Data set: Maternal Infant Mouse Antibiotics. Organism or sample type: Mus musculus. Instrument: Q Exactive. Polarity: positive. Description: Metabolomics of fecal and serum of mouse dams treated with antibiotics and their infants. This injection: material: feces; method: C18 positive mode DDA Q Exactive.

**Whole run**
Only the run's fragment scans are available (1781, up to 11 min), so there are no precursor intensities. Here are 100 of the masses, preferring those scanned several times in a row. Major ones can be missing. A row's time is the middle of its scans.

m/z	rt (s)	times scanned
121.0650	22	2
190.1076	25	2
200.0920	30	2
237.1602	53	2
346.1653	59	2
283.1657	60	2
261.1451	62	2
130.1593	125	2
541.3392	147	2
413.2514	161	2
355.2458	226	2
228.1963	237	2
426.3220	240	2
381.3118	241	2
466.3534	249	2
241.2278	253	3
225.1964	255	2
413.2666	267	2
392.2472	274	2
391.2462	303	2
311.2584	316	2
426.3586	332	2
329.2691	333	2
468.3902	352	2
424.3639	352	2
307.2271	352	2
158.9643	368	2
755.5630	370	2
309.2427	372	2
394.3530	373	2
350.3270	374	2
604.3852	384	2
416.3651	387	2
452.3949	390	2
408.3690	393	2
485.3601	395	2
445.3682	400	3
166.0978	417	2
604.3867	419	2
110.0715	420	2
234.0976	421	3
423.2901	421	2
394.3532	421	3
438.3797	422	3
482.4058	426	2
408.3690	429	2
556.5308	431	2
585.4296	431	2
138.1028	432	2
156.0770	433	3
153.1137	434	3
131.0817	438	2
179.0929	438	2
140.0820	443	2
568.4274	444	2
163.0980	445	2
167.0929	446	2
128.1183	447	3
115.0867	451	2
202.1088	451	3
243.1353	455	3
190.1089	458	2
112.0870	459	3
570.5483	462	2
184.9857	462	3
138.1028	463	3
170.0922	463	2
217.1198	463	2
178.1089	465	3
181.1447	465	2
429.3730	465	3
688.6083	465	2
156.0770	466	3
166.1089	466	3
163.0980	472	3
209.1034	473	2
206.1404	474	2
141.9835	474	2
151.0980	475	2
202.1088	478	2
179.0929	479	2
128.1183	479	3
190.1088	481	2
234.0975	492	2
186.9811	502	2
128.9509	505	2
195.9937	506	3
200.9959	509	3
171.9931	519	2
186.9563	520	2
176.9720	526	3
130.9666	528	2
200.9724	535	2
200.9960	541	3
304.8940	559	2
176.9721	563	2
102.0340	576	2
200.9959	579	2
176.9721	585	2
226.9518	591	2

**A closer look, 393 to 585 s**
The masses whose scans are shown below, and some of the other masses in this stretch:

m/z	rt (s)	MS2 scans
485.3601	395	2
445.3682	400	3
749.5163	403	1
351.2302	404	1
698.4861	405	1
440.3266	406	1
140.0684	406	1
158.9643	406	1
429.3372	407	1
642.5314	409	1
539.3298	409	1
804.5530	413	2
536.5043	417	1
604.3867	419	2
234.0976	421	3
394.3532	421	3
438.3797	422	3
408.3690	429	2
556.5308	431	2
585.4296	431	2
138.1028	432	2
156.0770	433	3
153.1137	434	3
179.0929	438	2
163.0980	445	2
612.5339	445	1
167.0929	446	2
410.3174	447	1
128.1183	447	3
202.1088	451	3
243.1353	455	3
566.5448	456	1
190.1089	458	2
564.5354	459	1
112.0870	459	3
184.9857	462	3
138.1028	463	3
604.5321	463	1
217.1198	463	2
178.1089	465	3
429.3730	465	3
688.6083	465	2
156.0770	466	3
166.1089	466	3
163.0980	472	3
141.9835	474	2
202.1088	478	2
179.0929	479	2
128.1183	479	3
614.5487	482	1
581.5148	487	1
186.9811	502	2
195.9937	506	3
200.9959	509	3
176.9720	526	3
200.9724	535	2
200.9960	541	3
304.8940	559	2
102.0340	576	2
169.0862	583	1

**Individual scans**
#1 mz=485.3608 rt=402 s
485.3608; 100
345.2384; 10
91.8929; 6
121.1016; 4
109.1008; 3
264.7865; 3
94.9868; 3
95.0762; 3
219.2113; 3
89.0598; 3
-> Ion formula C29H50NaO4+; adduct and structure open. Another ion of the same compound would help confirm this.

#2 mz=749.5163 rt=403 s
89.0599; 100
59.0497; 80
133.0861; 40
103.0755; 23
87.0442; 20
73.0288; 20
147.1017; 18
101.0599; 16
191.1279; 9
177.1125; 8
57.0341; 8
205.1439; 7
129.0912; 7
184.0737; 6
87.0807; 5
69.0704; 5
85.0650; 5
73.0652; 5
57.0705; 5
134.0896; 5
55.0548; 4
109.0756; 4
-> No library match. Tentative formulas, best first: C38H73N2O12+ 0.29. Fragments with one fitting formula: 133.0861 C6H13O3+, 103.0755 C5H11O2+, 89.0599 C4H9O2+, 87.0442 C4H7O2+, 59.0497 C3H7O+. Often a marker: 133.0861 (polyethylene glycol unit), 89.0599 (polyethylene glycol unit); isomers are possible.

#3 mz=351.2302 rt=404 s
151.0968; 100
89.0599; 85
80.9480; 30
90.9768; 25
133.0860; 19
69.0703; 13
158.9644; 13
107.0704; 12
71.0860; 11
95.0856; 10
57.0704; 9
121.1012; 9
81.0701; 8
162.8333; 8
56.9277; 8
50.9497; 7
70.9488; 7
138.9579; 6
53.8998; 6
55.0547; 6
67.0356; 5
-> Ion formula C19H36KO3+; adduct and structure open. Another ion of the same compound would help confirm this. Much of the strong signal is not assigned to this ion.

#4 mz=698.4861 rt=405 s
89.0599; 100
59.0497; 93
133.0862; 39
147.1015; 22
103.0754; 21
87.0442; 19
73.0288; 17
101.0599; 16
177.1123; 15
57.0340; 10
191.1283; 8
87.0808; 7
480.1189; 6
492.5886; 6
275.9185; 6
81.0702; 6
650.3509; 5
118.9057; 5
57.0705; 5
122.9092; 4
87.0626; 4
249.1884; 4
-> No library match. Tentative formulas, best first: C38H68NO10+ 0.36. Fragments with one fitting formula: 147.1015 C7H15O3+, 133.0862 C6H13O3+, 103.0754 C5H11O2+, 89.0599 C4H9O2+, 59.0497 C3H7O+. Often a marker: 133.0862 (polyethylene glycol unit), 89.0599 (polyethylene glycol unit); isomers are possible.

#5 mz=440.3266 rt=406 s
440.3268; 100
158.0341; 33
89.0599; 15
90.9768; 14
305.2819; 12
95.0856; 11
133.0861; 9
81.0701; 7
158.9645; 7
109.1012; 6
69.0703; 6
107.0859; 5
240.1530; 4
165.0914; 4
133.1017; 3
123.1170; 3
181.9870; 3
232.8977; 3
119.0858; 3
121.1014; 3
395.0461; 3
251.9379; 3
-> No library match. Formula: undetermined. Fragments with one fitting formula: 133.0861 C6H13O3+, 109.1012 C8H13+, 95.0856 C7H11+, 89.0599 C4H9O2+, 81.0701 C6H9+. Often a marker: 133.0861 (polyethylene glycol unit), 89.0599 (polyethylene glycol unit); isomers are possible.

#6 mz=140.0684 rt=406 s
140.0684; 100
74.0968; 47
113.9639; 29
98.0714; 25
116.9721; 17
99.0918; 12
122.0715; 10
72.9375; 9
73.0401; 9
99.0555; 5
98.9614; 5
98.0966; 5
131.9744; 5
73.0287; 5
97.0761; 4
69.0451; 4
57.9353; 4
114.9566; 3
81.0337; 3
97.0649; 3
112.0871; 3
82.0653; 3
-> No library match. Formula: undetermined. Fragments with one fitting formula: 99.0555 C4H7N2O+, 98.0714 C4H8N3+, 73.0401 C2H5N2O+, 73.0287 C3H5O2+, 69.0451 C3H5N2+.

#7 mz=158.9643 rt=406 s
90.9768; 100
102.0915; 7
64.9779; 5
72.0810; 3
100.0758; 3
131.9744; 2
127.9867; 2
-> Likely salt cluster ion. Estimated probability 0.80.

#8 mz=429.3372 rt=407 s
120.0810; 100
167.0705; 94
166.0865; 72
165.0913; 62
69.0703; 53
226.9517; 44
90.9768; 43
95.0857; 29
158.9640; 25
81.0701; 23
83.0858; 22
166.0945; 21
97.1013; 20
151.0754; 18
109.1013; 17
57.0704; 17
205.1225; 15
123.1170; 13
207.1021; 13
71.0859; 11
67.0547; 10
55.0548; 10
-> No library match. Formula: undetermined. Fragments with one fitting formula: 165.0913 C10H13O2+, 120.0810 C8H10N+, 95.0857 C7H11+, 81.0701 C6H9+, 69.0703 C5H9+. Often a marker: 120.0810 (phenylalanine immonium); isomers are possible.

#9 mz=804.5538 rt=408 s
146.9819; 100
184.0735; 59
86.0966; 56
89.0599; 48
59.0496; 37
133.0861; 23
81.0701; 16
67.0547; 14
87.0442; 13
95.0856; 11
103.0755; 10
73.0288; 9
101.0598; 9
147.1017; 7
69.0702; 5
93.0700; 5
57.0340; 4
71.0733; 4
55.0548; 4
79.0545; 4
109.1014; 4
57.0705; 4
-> Fragment formulas: 146.9819 C2H5NaO4P+, 86.0966 C5H12N+. Ion C44H80NNaO8P+, likely [M+Na]+ of C44H80NO8P; structure open. Estimated probability 0.76.

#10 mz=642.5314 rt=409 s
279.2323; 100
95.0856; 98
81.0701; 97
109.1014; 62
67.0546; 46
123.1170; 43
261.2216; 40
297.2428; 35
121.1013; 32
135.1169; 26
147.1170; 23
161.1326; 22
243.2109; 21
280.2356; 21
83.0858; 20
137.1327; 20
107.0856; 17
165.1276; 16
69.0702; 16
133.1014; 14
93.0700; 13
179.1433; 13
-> Peaks explained: 279.2323 C18H31O2+, 95.0856 C7H11+, 81.0701 C6H9+. Tentative composition C37H72NO7+. Estimated probability 0.52.

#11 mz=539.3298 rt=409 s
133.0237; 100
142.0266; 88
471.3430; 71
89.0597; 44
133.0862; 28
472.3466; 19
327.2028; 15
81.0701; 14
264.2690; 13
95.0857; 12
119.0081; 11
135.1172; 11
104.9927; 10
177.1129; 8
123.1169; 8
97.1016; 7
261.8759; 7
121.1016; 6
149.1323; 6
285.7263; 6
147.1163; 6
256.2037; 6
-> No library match. Formula: undetermined. Fragments with one fitting formula: 135.1172 C10H15+, 133.0862 C6H13O3+, 95.0857 C7H11+, 89.0597 C4H9O2+, 81.0701 C6H9+. Often a marker: 133.0862 (polyethylene glycol unit), 89.0597 (polyethylene glycol unit); isomers are possible.

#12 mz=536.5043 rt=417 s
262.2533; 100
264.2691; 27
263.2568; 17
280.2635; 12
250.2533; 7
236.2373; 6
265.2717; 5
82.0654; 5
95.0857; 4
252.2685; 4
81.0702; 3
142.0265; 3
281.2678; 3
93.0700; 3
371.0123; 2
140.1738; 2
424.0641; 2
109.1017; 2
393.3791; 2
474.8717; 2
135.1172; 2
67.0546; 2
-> Ion C34H66NO3+, likely [M+H]+ of C34H65NO3; structure open. Estimated probability 0.91. Class: Sphingolipids. A better scan would help confirm this.

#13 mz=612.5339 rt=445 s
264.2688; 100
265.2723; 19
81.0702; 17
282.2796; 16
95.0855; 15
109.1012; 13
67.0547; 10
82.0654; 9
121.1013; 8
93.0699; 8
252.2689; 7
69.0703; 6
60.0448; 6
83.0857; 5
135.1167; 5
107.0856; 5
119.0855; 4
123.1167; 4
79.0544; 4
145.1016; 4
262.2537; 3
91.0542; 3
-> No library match. Tentative formulas, best first: C40H70NO3+ 0.36. Fragments with one fitting formula: 109.1012 C8H13+, 95.0855 C7H11+, 82.0654 C5H8N+, 81.0702 C6H9+, 67.0547 C5H7+.

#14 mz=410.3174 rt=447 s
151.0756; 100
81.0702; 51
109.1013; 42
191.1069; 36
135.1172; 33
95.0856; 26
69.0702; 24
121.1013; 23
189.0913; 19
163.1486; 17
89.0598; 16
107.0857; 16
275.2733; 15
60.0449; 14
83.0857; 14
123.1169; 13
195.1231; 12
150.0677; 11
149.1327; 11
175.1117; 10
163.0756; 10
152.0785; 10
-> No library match. Formula: undetermined. Fragments with one fitting formula: 151.0756 C9H11O2+, 135.1172 C10H15+, 109.1013 C8H13+, 95.0856 C7H11+, 81.0702 C6H9+.

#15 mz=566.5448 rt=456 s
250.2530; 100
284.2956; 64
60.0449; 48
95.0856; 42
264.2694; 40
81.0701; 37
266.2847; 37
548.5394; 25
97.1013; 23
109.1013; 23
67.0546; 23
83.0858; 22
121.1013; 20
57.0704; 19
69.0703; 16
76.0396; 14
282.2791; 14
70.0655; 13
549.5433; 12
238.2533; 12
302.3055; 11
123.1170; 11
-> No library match. Formula: undetermined. Fragments with one fitting formula: 109.1013 C8H13+, 97.1013 C7H13+, 95.0856 C7H11+, 81.0701 C6H9+, 60.0449 C2H6NO+.

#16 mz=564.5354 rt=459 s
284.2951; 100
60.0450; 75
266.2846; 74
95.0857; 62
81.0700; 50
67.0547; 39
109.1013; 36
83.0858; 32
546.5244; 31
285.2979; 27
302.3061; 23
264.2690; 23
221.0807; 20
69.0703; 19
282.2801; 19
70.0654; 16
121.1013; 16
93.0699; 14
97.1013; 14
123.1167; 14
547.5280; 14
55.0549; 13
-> Fragment formulas: 284.2951 C18H38NO+, 266.2846 C18H36N+, 95.0857 C7H11+, 60.0450 C2H6NO+. A weak lead: Cer 36:2;O2, C36H69NO3, [M+H]+. Estimated probability 0.61.

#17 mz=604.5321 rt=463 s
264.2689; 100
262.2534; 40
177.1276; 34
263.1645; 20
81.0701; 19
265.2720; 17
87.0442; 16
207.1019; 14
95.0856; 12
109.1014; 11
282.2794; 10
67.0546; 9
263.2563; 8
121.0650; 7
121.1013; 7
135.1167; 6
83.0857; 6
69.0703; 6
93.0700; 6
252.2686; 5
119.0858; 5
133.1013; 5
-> Fragment formulas: 264.2689 C18H34N+, 263.1645 C16H23O3+, 262.2534 C18H32N+, 177.1276 C12H17O+, 87.0442 C4H7O2+, 81.0701 C6H9+. Tentative composition C38H70NO4+. Estimated probability 0.69.

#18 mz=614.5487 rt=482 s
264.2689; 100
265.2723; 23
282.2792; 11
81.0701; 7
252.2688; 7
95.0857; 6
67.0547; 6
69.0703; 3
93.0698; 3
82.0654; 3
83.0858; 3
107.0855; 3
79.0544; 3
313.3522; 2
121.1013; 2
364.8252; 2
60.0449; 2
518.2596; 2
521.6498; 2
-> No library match. Formula: undetermined. Fragments with one fitting formula: 95.0857 C7H11+, 81.0701 C6H9+, 67.0547 C5H7+.

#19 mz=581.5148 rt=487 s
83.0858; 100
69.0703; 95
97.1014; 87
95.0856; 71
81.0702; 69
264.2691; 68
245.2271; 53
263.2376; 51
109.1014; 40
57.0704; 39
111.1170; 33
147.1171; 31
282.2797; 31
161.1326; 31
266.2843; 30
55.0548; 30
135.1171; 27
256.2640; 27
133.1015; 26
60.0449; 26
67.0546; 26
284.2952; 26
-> Fragments: 83.0858 C6H11+, 69.0703 C5H9+. Tentative composition C36H69O5+. Estimated probability 0.72.
Possible structures for C36H68O5 [M+H]+ (probability): 12-(12-hydroxyoctadecanoyloxy)octadec-9-enoic acid, CCCCCCC(O)CCCCCCCCCCC(=O)OC(CC=CCCCCCCCC(=O)O)CCCCCC, p=0.16; [(Z,12R)-12-hydroxyoctadec-9-enoyl] 12-hydroxyoctadecanoate, CCCCCCC(O)CC=CCCCCCCCC(=O)OC(=O)CCCCCCCCCCC(O)CCCCCC, p=0.07; something else, p=0.77

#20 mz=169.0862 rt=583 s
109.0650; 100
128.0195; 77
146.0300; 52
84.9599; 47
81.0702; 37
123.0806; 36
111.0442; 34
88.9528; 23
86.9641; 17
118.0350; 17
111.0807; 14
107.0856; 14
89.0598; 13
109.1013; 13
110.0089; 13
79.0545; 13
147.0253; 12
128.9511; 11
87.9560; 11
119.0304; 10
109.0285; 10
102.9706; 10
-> Peaks explained: 123.0806 C8H11O+, 111.0807 C7H11O+, 111.0442 C6H7O2+, 109.0650 C7H9O+, 107.0856 C8H11+, 81.0702 C6H9+. Ion C9H13O3+, likely [M+H]+ of C9H12O3; structure open.

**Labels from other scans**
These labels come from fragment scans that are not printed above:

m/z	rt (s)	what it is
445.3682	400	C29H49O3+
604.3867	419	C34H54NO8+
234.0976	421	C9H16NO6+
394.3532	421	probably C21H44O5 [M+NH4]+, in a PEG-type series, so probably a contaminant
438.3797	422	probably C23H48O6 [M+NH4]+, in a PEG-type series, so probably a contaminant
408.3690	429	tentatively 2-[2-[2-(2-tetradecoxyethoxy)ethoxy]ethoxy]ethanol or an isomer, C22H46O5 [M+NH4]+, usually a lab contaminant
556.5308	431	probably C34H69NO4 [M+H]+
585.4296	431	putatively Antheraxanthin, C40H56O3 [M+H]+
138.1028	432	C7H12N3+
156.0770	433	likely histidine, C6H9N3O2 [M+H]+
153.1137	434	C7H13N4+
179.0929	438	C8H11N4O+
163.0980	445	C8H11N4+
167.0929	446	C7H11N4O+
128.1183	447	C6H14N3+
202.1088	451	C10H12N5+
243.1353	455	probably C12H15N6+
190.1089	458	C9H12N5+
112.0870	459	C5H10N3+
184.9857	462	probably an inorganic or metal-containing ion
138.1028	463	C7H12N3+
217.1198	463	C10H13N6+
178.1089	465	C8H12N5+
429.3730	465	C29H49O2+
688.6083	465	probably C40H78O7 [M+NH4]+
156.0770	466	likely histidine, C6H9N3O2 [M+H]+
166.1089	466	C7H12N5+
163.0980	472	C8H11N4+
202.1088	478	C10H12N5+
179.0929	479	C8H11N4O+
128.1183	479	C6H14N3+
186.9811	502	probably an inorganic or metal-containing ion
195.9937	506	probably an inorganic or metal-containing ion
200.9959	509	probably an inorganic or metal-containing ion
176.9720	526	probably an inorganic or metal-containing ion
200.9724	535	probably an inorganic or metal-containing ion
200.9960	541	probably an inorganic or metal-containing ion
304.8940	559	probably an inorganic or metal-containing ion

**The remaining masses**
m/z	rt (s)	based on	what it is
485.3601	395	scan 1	probably C29H50NaO4+
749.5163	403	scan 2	unlabelled
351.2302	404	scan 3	probably C19H36KO3+ (the spectrum may be mixed)
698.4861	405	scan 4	unlabelled
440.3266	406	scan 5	unlabelled
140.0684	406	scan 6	unlabelled
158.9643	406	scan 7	probably a salt cluster ion
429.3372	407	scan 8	unlabelled
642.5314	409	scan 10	tentatively C37H72NO7+
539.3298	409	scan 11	unlabelled
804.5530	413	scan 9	probably C44H80NO8P [M+Na]+
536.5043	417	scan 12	probably C34H65NO3 [M+H]+
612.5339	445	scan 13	unlabelled
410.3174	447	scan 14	unlabelled
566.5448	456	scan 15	unlabelled
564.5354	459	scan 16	tentatively Cer 36:2;O2, C36H69NO3 [M+H]+
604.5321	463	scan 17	tentatively C38H70NO4+
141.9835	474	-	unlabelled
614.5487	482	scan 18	unlabelled
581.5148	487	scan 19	tentatively C36H69O5+
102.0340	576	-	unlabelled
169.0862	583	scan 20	probably C9H12O3 [M+H]+